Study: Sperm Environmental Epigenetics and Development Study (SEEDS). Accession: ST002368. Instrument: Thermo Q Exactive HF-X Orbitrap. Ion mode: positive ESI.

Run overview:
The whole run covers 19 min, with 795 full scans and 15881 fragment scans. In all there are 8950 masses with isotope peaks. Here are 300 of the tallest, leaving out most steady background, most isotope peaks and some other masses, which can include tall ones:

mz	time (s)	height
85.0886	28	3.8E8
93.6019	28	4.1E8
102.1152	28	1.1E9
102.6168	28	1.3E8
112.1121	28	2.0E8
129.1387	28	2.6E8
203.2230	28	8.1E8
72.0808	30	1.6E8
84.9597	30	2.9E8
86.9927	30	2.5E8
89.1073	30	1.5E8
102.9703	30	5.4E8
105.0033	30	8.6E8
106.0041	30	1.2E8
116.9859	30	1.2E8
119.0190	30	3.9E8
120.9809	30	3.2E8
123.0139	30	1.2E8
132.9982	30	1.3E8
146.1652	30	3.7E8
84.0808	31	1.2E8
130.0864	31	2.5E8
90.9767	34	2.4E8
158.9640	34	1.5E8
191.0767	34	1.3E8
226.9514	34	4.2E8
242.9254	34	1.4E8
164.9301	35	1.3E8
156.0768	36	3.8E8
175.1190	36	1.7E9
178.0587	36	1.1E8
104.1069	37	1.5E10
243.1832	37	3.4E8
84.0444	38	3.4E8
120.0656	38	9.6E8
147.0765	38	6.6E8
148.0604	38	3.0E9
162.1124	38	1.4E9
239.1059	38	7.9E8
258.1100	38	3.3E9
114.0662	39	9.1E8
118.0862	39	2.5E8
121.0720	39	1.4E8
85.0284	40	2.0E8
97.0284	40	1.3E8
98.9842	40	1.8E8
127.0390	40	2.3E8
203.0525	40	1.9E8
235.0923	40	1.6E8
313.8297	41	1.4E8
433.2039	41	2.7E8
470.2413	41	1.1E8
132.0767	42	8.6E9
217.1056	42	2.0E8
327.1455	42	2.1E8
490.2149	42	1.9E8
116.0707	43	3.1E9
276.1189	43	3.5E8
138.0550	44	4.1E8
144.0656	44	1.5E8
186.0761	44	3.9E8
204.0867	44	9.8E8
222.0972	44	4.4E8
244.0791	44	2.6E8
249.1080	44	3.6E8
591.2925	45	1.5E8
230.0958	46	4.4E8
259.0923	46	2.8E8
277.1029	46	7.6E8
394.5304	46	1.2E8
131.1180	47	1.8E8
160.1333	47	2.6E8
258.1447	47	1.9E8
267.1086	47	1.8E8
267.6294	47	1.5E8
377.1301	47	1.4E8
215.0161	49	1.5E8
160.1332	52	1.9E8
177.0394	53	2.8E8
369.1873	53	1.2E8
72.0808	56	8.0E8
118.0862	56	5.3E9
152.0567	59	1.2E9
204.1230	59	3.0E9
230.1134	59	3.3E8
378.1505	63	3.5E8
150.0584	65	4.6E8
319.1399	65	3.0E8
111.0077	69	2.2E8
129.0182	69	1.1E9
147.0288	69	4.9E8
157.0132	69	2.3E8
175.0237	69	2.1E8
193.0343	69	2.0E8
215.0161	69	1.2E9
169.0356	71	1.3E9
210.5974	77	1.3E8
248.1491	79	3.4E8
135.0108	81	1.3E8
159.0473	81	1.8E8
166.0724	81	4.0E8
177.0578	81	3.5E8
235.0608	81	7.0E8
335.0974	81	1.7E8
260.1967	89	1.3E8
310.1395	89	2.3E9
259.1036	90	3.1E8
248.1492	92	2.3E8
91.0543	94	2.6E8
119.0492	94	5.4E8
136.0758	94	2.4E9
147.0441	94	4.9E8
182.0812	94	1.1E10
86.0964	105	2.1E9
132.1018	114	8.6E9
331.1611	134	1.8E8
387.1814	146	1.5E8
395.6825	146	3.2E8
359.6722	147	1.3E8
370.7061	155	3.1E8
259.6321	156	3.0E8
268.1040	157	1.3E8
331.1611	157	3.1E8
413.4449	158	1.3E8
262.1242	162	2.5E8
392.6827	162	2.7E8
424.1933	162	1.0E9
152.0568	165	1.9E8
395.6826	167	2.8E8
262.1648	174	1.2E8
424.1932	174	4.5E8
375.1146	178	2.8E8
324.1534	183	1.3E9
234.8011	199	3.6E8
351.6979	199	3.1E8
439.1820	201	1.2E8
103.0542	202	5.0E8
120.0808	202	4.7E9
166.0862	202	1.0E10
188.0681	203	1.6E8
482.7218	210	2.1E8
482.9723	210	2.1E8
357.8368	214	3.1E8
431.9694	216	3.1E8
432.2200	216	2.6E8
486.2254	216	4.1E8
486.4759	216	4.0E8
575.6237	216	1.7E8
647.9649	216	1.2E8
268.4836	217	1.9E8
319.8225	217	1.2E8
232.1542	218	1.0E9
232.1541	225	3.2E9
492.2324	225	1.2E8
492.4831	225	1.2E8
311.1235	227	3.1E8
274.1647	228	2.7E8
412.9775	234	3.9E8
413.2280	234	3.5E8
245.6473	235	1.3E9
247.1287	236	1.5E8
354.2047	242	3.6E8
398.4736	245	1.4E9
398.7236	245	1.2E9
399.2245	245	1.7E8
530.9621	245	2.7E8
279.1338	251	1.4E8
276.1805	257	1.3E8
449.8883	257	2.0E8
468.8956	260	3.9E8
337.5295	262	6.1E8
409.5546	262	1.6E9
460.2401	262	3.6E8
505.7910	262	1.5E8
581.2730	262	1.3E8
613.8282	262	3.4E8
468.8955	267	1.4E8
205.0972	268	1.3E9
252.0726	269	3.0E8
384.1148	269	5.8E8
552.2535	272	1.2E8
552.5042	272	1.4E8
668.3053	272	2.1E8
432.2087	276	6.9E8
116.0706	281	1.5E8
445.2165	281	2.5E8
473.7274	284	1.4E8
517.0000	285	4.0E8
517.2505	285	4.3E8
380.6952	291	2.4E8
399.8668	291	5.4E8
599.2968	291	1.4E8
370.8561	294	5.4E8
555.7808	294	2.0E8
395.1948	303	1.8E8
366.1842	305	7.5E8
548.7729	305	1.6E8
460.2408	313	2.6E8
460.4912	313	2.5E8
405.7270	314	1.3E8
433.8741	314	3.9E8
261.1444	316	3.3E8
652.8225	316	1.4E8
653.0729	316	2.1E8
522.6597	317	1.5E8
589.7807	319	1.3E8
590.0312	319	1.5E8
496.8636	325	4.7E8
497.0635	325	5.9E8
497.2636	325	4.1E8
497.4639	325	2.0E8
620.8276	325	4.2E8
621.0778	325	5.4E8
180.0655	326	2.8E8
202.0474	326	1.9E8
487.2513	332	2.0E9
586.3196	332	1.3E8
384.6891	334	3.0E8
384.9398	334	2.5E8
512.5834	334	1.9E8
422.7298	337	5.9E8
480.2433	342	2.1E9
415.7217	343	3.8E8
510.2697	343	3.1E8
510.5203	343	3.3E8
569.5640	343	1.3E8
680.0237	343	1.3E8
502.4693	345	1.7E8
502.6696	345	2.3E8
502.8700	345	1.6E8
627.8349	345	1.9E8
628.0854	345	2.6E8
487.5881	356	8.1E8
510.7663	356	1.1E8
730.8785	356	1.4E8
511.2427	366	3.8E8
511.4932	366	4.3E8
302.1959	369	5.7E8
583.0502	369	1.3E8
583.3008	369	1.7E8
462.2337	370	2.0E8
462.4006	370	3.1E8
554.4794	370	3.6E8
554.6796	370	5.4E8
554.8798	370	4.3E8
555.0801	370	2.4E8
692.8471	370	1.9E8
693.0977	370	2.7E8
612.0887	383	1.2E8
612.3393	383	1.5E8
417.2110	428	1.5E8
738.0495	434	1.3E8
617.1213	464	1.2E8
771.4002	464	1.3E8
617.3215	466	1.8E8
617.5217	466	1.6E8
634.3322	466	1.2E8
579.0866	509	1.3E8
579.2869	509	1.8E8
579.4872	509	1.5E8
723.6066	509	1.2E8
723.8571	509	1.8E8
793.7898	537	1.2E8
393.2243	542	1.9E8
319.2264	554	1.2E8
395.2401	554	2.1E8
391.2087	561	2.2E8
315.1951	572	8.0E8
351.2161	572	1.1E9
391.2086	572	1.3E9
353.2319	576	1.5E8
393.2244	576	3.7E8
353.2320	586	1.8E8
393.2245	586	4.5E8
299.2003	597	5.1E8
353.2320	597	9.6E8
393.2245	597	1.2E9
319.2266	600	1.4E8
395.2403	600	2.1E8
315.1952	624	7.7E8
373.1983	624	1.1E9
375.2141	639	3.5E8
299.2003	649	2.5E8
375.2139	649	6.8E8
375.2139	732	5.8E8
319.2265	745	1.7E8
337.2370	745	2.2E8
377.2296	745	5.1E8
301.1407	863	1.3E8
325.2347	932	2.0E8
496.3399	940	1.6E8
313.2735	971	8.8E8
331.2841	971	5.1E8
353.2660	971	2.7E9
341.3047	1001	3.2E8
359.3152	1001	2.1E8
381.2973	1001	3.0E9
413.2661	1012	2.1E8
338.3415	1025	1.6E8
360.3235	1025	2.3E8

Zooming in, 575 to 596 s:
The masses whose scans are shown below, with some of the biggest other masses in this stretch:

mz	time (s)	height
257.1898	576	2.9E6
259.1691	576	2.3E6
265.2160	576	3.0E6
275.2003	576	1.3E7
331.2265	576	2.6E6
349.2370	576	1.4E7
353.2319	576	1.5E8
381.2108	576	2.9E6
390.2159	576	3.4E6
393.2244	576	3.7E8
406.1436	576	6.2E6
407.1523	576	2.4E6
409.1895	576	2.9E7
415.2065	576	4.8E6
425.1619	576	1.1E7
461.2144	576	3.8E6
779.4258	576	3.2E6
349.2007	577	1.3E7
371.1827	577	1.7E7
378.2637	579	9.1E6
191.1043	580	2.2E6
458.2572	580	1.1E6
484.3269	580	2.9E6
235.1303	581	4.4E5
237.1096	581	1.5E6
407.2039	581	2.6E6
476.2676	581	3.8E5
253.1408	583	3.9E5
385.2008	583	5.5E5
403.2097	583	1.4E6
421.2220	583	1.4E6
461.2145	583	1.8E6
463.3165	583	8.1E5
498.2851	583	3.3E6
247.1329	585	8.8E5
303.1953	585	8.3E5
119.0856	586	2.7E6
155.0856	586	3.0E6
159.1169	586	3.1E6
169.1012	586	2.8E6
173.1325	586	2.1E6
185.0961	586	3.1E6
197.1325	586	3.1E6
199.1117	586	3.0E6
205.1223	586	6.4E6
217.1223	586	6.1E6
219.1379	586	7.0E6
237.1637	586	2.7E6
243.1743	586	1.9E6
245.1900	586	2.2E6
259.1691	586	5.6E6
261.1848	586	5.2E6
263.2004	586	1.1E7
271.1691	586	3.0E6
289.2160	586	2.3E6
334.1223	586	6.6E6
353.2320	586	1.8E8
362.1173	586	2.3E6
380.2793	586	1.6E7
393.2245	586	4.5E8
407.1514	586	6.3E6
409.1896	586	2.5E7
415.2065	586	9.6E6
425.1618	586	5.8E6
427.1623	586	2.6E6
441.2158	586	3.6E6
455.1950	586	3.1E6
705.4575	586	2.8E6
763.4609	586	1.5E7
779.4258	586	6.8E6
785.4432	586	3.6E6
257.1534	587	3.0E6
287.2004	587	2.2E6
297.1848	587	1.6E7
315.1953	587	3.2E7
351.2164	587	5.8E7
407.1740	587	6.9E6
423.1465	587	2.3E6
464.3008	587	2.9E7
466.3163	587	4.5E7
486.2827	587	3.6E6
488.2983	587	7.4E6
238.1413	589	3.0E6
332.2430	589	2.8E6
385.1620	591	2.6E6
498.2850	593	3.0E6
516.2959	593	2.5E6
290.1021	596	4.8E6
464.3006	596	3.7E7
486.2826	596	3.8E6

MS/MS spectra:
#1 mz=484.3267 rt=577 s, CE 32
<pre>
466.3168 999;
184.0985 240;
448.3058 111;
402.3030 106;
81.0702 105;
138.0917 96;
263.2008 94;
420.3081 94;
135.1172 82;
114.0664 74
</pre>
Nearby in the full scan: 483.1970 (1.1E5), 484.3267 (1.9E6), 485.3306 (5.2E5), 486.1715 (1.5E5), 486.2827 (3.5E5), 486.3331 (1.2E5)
Ion C26H46NO7+, likely [M+H]+ of C26H45NO7; structure open. Estimated probability 0.94.
Annotated peaks:
- 466.3168 = C26H44NO6+ loss of H2O
- 448.3058 = C26H42NO5+ loss of 2 H2O
- 263.2008 = C17H27O2+
- 138.0917 = C8H12NO+
- 135.1172 = C10H15+
- 81.0702 = C6H9+

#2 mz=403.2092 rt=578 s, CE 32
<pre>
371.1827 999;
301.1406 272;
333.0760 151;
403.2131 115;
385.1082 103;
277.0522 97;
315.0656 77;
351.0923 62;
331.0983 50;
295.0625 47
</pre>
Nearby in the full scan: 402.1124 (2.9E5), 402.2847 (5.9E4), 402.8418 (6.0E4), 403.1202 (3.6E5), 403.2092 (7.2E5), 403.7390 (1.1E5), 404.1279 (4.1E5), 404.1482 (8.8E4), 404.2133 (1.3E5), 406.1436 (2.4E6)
Ion C21H32NaO6+, likely [M+Na]+ of C21H32O6; structure open. Estimated probability 0.85.
Annotated peaks:
- 403.2131 = C21H32NaO6+ precursor
- 371.1827 = C20H28NaO5+ loss of CH4O
- 301.1406 = C16H22NaO4+

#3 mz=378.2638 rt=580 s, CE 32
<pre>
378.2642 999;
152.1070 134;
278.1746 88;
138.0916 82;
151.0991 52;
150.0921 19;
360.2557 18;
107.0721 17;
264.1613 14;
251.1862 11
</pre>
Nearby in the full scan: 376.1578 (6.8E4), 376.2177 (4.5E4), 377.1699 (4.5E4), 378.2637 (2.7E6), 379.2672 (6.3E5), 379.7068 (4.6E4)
Ion formula C22H36NO4+; adduct and structure open. Estimated probability 0.98.
Annotated peaks:
- 378.2642 = C22H36NO4+ precursor
- 278.1746 = C16H24NO3+
- 152.1070 = C9H14NO+
- 151.0991 = C9H13NO+•
- 150.0921 = C9H12NO+
- 138.0916 = C8H12NO+
- 107.0721 = C7H9N+•

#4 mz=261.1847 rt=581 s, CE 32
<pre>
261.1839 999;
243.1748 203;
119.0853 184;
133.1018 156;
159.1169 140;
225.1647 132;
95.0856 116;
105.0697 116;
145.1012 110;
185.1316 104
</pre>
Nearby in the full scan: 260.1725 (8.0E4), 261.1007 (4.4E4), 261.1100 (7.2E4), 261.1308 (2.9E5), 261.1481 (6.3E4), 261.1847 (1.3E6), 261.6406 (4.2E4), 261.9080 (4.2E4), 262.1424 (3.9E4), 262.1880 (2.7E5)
Ion formula C17H25O2+; adduct and structure open. Estimated probability 0.99.
Annotated peaks:
- 261.1839 = C17H25O2+ precursor
- 243.1748 = C17H23O+ loss of H2O
- 225.1647 = C17H21+ loss of 2 H2O
- 185.1316 = C14H17+ loss of C3H8O2
- 159.1169 = C12H15+
- 145.1012 = C11H13+
- 133.1018 = C10H13+
- 119.0853 = C9H11+
- 105.0697 = C8H9+
- 95.0856 = C7H11+

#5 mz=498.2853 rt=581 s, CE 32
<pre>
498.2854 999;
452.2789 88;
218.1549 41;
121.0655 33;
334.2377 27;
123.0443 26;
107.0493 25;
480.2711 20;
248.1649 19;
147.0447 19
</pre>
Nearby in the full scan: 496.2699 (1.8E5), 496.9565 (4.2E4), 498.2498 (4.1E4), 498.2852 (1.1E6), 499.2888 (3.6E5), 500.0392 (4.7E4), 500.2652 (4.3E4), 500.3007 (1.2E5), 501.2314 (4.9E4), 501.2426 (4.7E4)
Ion C29H40NO6+, likely [M+H]+ of C29H39NO6; structure open. Estimated probability 0.75.
Annotated peaks:
- 498.2854 = C29H40NO6+ precursor
- 452.2789 = C28H38NO4+ loss of CH2O2
- 334.2377 = C20H32NO3+
- 248.1649 = C15H22NO2+
- 218.1549 = C14H20NO+
- 147.0447 = C9H7O2+
- 123.0443 = C7H7O2+
- 121.0655 = C8H9O+
- 107.0493 = C7H7O+

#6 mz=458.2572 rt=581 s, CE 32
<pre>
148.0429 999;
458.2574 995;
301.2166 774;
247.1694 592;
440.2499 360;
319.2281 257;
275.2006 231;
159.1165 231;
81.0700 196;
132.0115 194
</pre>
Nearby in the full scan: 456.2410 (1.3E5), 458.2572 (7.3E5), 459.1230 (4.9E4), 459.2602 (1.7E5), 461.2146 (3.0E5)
Ion formula C23H40NO6S+; adduct and structure open. Estimated probability 0.99.
Annotated peaks:
- 458.2574 = C23H40NO6S+ precursor
- 319.2281 = C20H31O3+
- 301.2166 = C20H29O2+
- 275.2006 = C18H27O2+
- 247.1694 = C16H23O2+
- 159.1165 = C12H15+
- 148.0429 = C5H10NO2S+
- 132.0115 = C4H6NO2S+
- 81.0700 = C6H9+

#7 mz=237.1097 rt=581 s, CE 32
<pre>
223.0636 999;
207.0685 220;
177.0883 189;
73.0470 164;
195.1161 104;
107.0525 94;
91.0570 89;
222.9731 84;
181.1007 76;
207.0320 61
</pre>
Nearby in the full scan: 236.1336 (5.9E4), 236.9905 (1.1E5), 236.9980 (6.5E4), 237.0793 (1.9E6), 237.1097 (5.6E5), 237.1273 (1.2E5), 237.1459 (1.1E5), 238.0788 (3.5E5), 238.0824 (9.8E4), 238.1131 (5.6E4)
Reads as siloxane background ion. Estimated probability 0.95. The spectrum may be mixed.

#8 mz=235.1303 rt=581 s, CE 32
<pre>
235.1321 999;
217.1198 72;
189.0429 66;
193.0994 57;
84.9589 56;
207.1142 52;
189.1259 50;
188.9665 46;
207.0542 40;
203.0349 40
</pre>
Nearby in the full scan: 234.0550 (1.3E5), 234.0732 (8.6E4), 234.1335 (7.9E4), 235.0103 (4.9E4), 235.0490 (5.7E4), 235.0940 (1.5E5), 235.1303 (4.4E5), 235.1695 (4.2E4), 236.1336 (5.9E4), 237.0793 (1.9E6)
Ion formula probably C12H20NaO3+.

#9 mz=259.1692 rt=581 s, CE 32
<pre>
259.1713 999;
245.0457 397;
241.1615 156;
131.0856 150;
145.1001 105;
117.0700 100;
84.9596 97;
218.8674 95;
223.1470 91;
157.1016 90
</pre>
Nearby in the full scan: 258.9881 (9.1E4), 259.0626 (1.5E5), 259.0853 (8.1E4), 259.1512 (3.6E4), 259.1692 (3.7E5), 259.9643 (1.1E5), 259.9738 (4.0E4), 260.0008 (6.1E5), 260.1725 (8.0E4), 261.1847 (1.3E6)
By mass alone: 157.1016 C12H13+, 131.0856 C10H11+, 117.0700 C9H9+.

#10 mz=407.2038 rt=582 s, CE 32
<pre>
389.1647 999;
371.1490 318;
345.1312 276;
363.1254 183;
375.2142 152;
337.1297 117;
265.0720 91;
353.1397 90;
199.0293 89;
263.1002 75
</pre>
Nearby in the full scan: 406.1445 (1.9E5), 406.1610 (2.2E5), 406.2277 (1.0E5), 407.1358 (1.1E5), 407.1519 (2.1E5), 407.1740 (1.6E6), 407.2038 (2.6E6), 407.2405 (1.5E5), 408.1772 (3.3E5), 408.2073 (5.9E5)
Ion formula probably C20H32NaO7+. Another ion of the same compound would help confirm this.

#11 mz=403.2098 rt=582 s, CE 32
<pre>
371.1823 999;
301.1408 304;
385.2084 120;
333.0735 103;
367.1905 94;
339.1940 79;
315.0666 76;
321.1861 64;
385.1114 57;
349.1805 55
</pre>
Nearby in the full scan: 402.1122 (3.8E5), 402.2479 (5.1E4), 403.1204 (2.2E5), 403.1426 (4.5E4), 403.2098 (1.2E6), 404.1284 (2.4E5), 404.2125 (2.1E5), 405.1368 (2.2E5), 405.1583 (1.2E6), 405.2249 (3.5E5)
Ion formula probably C23H31O6+. This scan alone may not settle the call.

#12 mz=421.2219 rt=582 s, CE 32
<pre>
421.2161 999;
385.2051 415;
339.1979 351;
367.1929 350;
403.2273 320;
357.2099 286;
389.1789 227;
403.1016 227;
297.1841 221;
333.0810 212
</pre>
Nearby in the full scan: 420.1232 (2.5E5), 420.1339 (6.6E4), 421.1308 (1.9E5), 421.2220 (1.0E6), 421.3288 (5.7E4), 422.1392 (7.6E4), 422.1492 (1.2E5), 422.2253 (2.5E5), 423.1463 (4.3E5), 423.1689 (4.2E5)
Unassigned.

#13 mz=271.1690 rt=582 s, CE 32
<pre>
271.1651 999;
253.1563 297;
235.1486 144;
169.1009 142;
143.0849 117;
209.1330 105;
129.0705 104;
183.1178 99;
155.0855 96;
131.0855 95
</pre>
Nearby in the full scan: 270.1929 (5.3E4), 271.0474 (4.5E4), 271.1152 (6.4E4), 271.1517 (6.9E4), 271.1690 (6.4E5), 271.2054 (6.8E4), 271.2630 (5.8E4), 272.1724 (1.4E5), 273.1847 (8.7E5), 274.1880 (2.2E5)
Mass differences fit 2 H2O to 235.1486. By mass alone: 169.1009 C13H13+, 155.0855 C12H11+, 131.0855 C10H11+, 129.0705 C10H9+.

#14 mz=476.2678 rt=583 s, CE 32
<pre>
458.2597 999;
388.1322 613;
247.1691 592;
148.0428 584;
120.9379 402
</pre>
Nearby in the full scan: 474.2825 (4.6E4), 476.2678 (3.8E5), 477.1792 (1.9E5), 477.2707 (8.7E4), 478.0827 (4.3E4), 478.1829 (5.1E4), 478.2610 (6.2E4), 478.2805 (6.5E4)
Ion formula probably C23H42NO7S+. Another ion of the same compound would help confirm this.

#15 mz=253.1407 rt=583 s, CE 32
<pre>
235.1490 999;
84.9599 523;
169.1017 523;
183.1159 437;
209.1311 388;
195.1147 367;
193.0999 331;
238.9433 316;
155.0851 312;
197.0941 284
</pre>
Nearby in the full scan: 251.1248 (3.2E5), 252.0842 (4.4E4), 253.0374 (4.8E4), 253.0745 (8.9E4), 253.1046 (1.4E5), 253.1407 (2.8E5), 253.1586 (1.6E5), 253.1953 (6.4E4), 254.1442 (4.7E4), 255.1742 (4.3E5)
Reads as inorganic or metal-containing ion. This scan alone may not settle the call. Estimated probability 0.78. The spectrum may be mixed.

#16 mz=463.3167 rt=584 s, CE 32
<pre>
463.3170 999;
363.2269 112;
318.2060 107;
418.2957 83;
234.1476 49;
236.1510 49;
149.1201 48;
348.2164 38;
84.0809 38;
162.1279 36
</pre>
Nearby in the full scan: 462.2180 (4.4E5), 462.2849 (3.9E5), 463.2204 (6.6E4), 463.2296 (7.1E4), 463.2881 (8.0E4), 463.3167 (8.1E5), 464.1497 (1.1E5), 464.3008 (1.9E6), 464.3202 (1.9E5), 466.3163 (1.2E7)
Ion formula probably C26H43N2O5+. Estimated probability 0.63.
Annotated peaks:
- 463.3170 = C26H43N2O5+ precursor
- 418.2957 = C25H40NO4+ loss of CH3NO
- 363.2269 = C20H31N2O4+
- 348.2164 = C20H30NO4+
- 318.2060 = C19H28NO3+
- 162.1279 = C11H16N+
- 149.1201 = C10H15N+•
- 84.0809 = C5H10N+

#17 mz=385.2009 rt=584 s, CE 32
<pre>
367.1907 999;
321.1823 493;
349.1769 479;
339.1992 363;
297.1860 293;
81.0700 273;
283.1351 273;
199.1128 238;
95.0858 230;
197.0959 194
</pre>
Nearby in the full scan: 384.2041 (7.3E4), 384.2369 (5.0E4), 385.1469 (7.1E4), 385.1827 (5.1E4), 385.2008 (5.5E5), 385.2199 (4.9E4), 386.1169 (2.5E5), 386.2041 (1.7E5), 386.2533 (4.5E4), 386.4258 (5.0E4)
Ion formula C23H29O5+; adduct and structure open. This scan alone may not settle the call.

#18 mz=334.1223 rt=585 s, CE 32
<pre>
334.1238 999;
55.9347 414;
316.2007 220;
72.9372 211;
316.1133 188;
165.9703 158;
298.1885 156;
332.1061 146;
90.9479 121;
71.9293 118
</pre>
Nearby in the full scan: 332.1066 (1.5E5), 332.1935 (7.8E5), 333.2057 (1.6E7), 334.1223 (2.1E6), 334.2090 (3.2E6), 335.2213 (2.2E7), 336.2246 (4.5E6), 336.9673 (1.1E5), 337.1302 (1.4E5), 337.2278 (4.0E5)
Likely iron adduct ion: FeC17H26O3+. Estimated probability 0.89. The spectrum may be mixed.

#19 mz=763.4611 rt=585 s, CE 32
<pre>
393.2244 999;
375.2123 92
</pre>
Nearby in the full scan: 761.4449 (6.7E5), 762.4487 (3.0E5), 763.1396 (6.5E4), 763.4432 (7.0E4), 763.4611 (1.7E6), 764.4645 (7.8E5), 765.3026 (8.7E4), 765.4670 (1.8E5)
Ion formula C40H68NaO12+; adduct and structure open. This scan alone may not settle the call. Estimated probability 0.92.
Annotated peaks:
- 393.2244 = C20H34NaO6+
- 375.2123 = C29H27+

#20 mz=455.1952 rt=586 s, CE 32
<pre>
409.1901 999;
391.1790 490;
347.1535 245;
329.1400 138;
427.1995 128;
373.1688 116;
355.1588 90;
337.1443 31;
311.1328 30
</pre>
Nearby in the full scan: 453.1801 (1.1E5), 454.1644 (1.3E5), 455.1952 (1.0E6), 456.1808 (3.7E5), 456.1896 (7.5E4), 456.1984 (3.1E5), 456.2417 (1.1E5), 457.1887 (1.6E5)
Mass differences fit CO to 427.1995, CH2O2 to 409.1901, CH2O2 + H2O to 391.1790.

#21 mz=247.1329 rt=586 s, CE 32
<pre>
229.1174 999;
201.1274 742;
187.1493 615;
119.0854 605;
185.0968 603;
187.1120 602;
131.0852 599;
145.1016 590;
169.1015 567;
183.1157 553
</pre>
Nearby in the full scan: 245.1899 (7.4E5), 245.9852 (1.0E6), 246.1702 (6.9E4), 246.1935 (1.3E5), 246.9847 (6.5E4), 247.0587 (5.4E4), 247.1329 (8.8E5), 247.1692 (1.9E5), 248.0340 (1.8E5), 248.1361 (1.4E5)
Ion formula C15H19O3+; adduct and structure open. Estimated probability 1.00.
Annotated peaks:
- 201.1274 = C14H17O+ loss of CH2O2
- 187.1120 = C13H15O+ loss of C2H4O2
- 185.0968 = C13H13O+ loss of C2H6O2
- 169.1015 = C13H13+ loss of C2H6O3
- 145.1016 = C11H13+
- 131.0852 = C10H11+
- 119.0854 = C9H11+
Possible structures for C15H18O3 [M+H]+ (probability):
- Aromaticin, C=C1C(=O)OC2CC(C)C3C=CC(=O)C3(C)CC12, p=0.17
- Pinnatifidin, C=C1C(=O)OC2CC3(C)CC(=O)C=C(C)C3CC12, p=0.07
- other, p=0.76

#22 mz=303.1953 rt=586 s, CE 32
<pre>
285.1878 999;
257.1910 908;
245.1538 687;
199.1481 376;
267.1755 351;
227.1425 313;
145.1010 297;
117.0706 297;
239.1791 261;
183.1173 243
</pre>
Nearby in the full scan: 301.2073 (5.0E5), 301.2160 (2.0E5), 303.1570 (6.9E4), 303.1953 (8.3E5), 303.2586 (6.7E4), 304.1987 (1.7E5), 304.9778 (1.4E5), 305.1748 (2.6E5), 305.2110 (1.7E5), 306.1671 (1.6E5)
Mass differences fit 2 H2O to 267.1755, CH2O2 to 257.1910, CH2O2 + H2O to 239.1791. By mass alone: 145.1010 C11H13+.

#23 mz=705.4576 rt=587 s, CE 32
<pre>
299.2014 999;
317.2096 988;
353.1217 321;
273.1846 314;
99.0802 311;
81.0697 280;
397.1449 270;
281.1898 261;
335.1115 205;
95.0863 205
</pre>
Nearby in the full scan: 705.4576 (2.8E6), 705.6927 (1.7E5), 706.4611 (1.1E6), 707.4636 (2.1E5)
Ion formula probably C40H65O10+. Estimated probability 0.78.
Annotated peaks:
- 335.1115 = C17H19O7+
- 299.2014 = C20H27O2+
- 281.1898 = C20H25O+
- 273.1846 = C18H25O2+
- 99.0802 = C6H11O+
- 95.0863 = C7H11+
- 81.0697 = C6H9+

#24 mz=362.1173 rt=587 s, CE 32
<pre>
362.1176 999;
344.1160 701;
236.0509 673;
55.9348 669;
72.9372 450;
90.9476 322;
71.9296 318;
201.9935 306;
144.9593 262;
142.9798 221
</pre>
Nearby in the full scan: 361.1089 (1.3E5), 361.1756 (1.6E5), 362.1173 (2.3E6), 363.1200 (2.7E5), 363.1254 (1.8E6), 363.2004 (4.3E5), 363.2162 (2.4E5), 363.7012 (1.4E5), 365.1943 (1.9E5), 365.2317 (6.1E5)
Likely iron adduct ion: FeC18H26O4+. Estimated probability 0.87.

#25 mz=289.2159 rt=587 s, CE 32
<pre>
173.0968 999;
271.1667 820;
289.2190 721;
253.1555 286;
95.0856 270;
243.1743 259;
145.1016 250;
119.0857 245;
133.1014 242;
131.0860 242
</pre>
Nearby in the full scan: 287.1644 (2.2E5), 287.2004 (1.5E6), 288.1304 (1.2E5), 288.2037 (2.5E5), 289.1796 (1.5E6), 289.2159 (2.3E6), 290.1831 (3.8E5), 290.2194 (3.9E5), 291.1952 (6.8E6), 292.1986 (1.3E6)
Mass differences fit C2H6O to 243.1743. By mass alone: 145.1016 C11H13+, 133.1014 C10H13+, 131.0860 C10H11+, 119.0857 C9H11+, 95.0856 C7H11+.

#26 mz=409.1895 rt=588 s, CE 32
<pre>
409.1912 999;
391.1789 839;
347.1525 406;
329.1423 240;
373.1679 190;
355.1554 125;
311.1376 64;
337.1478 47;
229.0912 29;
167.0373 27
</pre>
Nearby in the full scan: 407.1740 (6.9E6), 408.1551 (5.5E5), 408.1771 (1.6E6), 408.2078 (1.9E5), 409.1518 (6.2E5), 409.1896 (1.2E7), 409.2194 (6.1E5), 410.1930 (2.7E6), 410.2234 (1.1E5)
Reads as metal adduct ion. Estimated probability 0.63.

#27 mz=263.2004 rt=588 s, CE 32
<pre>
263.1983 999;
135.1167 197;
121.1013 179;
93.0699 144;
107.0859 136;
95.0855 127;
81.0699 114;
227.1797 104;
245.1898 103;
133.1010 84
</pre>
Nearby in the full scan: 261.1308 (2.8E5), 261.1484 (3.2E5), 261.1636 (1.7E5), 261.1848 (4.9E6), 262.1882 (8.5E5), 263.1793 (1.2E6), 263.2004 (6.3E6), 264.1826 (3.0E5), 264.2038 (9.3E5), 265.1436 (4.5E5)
Mass differences fit H2O to 245.1898, 2 H2O to 227.1797. Candidate ion formulas, none certain: C17H27O2+, score 0.94. If C17H27O2+: assigned ions: 245.1898 C17H25O+, 227.1797 C17H23+, 135.1167 C10H15+, 133.1010 C10H13+, 121.1013 C9H13+, 107.0859 C8H11+, 95.0855 C7H11+, 93.0699 C7H9+, 81.0699 C6H9+.

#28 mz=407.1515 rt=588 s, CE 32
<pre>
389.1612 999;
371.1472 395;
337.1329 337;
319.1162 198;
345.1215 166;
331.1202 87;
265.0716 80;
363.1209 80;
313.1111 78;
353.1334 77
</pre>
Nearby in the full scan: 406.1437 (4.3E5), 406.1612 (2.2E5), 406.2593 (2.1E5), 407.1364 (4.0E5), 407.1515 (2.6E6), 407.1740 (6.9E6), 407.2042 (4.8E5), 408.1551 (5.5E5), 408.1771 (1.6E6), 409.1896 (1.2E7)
Reads as metal adduct ion. Estimated probability 0.55. The spectrum may be mixed.

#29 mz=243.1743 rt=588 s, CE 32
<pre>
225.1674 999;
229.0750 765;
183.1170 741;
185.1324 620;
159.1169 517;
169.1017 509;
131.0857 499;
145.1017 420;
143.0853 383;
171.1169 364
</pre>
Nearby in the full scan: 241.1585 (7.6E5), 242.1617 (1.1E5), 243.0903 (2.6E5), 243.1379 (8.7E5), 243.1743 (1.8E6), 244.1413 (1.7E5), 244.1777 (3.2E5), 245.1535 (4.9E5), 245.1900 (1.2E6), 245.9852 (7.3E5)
Comes out with scan 4, whose fragments include this mass, so it may be a piece formed before the scan. From this scan alone: By mass alone: 171.1169 C13H15+, 169.1017 C13H13+, 159.1169 C12H15+, 145.1017 C11H13+, 143.0853 C11H11+, 131.0857 C10H11+.

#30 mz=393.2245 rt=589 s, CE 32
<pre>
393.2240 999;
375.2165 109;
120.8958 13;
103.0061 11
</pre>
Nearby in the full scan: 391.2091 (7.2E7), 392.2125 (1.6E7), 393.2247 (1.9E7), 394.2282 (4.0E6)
Ion formula C20H34NaO6+; adduct and structure open. This scan alone may not settle the call.

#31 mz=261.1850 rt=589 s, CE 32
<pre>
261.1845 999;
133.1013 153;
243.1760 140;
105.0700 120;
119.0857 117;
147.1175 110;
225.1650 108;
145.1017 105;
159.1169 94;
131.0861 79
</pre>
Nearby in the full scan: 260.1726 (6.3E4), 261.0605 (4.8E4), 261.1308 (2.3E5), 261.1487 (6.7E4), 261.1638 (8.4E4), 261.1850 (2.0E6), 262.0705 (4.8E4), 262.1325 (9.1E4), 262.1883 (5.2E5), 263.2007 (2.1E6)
Tentatively the lipid FA 17:4;O (C17H26O3, [M+H-H2O]+). Estimated probability 0.51.
Annotated peaks:
- 261.1845 = C17H25O2+ precursor
- 159.1169 = C12H15+
- 147.1175 = C11H15+
- 145.1017 = C11H13+
- 133.1013 = C10H13+
- 131.0861 = C10H11+
- 119.0857 = C9H11+
- 105.0700 = C8H9+

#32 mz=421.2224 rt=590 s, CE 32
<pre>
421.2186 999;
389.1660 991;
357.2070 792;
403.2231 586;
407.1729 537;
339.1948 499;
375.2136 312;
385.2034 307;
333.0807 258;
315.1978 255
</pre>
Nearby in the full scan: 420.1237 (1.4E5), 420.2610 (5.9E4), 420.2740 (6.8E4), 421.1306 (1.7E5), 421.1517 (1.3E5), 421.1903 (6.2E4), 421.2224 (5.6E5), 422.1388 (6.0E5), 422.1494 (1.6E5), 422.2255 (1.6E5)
Mass differences fit CH2O2 + H2O to 357.2070.

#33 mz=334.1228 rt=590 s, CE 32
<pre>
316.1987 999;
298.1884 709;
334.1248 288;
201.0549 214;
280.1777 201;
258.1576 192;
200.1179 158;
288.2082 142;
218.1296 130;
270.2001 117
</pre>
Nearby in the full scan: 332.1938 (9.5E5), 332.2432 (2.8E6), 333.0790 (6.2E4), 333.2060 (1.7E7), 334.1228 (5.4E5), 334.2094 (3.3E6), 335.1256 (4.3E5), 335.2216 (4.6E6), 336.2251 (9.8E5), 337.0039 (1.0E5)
Likely iron adduct ion: FeC17H26O3+. This scan alone may not settle the call. Estimated probability 0.87. The spectrum may be mixed.

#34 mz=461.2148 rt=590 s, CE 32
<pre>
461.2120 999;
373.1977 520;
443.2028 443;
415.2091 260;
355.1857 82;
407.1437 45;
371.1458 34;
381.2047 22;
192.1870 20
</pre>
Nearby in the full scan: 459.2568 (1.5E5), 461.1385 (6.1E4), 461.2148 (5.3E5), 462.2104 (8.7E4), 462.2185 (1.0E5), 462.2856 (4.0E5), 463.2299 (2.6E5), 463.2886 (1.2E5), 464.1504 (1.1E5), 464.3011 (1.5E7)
Mass differences fit CH2O2 to 415.2091. Candidate ion formulas, none certain: C23H34NaO8+, score 0.59. The first would be C23H34O8 as [M+Na]+. If C23H34NaO8+: peaks explained: 443.2028 C23H32NaO7+, 415.2091 C22H32NaO6+, 381.2047 C22H30NaO4+, 373.1977 C20H30NaO5+, 371.1458 C19H24NaO6+.

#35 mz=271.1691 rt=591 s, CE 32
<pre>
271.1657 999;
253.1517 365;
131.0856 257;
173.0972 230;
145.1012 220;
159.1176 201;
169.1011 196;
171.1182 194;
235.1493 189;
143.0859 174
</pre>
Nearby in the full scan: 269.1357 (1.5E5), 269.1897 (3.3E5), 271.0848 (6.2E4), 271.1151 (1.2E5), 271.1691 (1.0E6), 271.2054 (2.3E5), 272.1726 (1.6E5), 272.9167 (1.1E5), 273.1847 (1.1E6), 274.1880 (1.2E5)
Mass differences fit 2 H2O to 235.1493. By mass alone: 169.1011 C13H13+, 145.1012 C11H13+, 143.0859 C11H11+, 131.0856 C10H11+.

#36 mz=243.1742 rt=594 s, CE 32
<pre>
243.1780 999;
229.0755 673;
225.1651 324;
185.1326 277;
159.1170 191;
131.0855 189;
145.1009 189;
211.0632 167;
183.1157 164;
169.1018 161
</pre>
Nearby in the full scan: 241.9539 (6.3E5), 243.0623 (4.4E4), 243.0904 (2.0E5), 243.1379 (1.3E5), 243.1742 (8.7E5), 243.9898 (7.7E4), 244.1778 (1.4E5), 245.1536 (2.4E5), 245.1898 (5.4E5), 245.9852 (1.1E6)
Comes out with scan 31, and the two masses fit one molecule, C17H26O3, as [M+H-H2O]+ there and [M+H-2H2O]+ here. From this scan alone: By mass alone: 169.1018 C13H13+, 159.1170 C12H15+, 145.1009 C11H13+, 131.0855 C10H11+.

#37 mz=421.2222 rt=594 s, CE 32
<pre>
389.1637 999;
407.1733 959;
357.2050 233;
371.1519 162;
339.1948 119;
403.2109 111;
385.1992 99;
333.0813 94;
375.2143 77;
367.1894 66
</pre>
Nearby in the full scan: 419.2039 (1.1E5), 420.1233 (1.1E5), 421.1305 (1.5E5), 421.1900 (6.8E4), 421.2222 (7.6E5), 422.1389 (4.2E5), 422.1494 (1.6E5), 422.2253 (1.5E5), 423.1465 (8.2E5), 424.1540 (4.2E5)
Ion formula probably C23H33O7+. This scan alone may not settle the call. Some main peaks are unassigned, so the spectrum may be mixed.

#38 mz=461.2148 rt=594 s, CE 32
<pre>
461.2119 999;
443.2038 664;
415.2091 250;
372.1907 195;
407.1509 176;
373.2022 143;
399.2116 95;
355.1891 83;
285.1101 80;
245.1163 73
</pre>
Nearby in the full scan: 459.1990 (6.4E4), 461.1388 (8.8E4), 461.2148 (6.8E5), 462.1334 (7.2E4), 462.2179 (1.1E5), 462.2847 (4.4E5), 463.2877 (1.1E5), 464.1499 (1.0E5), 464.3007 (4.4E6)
Mass differences fit H2O to 443.2038, CH2O2 to 415.2091.

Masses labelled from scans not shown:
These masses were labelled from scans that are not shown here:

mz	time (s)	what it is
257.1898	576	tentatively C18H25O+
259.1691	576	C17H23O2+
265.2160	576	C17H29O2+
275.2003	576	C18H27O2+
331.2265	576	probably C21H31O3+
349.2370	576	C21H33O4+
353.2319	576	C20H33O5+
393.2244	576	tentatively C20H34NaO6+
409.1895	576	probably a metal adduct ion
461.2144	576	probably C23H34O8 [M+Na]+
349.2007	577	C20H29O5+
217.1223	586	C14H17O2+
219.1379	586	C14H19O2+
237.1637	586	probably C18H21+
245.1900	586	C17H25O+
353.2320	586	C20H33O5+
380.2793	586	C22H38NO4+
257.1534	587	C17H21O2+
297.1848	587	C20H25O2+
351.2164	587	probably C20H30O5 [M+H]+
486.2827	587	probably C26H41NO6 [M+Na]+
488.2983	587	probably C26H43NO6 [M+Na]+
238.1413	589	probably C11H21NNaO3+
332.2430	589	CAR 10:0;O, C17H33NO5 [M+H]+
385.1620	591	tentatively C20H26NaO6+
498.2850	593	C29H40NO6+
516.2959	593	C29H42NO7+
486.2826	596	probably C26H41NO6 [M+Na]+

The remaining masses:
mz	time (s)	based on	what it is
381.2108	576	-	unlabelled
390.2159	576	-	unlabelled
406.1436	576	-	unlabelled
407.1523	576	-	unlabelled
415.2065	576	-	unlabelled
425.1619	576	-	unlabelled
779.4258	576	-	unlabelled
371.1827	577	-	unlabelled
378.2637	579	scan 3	C22H36NO4+
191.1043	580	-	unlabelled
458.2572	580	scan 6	C23H40NO6S+
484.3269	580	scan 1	probably C26H45NO7 [M+H]+
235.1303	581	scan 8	tentatively C12H20NaO3+
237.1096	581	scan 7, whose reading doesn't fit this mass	unlabelled
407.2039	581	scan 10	tentatively C20H32NaO7+
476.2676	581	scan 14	tentatively C23H42NO7S+
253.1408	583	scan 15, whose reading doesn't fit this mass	unlabelled
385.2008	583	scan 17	probably C23H29O5+
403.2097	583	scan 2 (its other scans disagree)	probably C21H32O6 [M+Na]+
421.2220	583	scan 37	tentatively C23H33O7+ (the spectrum may be mixed)
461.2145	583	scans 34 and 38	unlabelled
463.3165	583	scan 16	tentatively C26H43N2O5+
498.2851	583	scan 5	probably C29H39NO6 [M+H]+
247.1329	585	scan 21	C15H19O3+
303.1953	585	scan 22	unlabelled
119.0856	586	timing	probably an in-source fragment of the molecule that gives 261.1848 (tentatively FA 17:4;O)
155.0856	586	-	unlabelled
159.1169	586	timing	probably an in-source fragment of the molecule that gives 261.1848 (tentatively FA 17:4;O)
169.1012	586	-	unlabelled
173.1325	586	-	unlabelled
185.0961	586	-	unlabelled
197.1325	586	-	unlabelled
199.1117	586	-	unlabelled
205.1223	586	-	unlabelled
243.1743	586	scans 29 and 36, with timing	probably [M+H-2H2O]+ of the molecule that gives 261.1848 (tentatively FA 17:4;O)
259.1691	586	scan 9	unlabelled
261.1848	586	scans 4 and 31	tentatively FA 17:4;O, C17H26O3 [M+H-H2O]+
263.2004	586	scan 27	unlabelled
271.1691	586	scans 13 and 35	unlabelled
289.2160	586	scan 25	unlabelled
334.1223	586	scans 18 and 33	probably an iron adduct ion
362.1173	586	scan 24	probably an iron adduct ion
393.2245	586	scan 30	probably C20H34NaO6+, which with 415.2065 and 763.4609 fits [M+Na]+ of C20H34O6
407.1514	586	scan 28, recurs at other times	probably a metal adduct ion (perhaps background, or a peak's tail)
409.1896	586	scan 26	probably a metal adduct ion
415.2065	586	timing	probably [M+2Na-H]+ of the molecule that gives 393.2245 (C20H34O6)
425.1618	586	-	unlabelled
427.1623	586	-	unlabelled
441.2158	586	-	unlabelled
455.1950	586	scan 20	unlabelled
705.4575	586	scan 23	tentatively C40H65O10+
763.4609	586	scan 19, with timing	probably [2M+Na]+ of the molecule that gives 393.2245 (C20H34O6)
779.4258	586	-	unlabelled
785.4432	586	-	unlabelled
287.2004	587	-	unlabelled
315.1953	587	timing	probably [M+H-2H2O]+ of the molecule that gives 351.2164 (C20H30O5)
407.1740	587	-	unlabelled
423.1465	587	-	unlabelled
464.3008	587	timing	probably [M+H]+ of the molecule that gives 486.2827 (C26H41NO6)
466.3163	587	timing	probably [M+H]+ of the molecule that gives 488.2983 (C26H43NO6)
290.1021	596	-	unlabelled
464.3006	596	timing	probably [M+H]+ of the molecule that gives 486.2826 (C26H41NO6)

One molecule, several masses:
- At 586 s, 4 masses probably come from one molecule, tentatively FA 17:4;O (C17H26O3): 261.1848 [M+H-H2O]+, 243.1743 [M+H-2H2O]+, 119.0856 fragment and 159.1169 fragment.
- At 586 s, 3 masses probably come from one molecule, C20H34O6: 393.2245 [M+Na]+, 415.2065 [M+2Na-H]+ and 763.4609 [2M+Na]+.
- At 587 s, 2 masses probably come from one molecule, C20H30O5: 351.2164 [M+H]+ and 315.1953 [M+H-2H2O]+.
- At 587 s, 2 masses probably come from one molecule, C26H43NO6: 488.2983 [M+Na]+ and 466.3163 [M+H]+.
- At 587 s, 2 masses probably come from one molecule, C26H41NO6: 486.2827 [M+Na]+ and 464.3008 [M+H]+.
- At 596 s, 2 masses probably come from one molecule, C26H41NO6: 486.2826 [M+Na]+ and 464.3006 [M+H]+.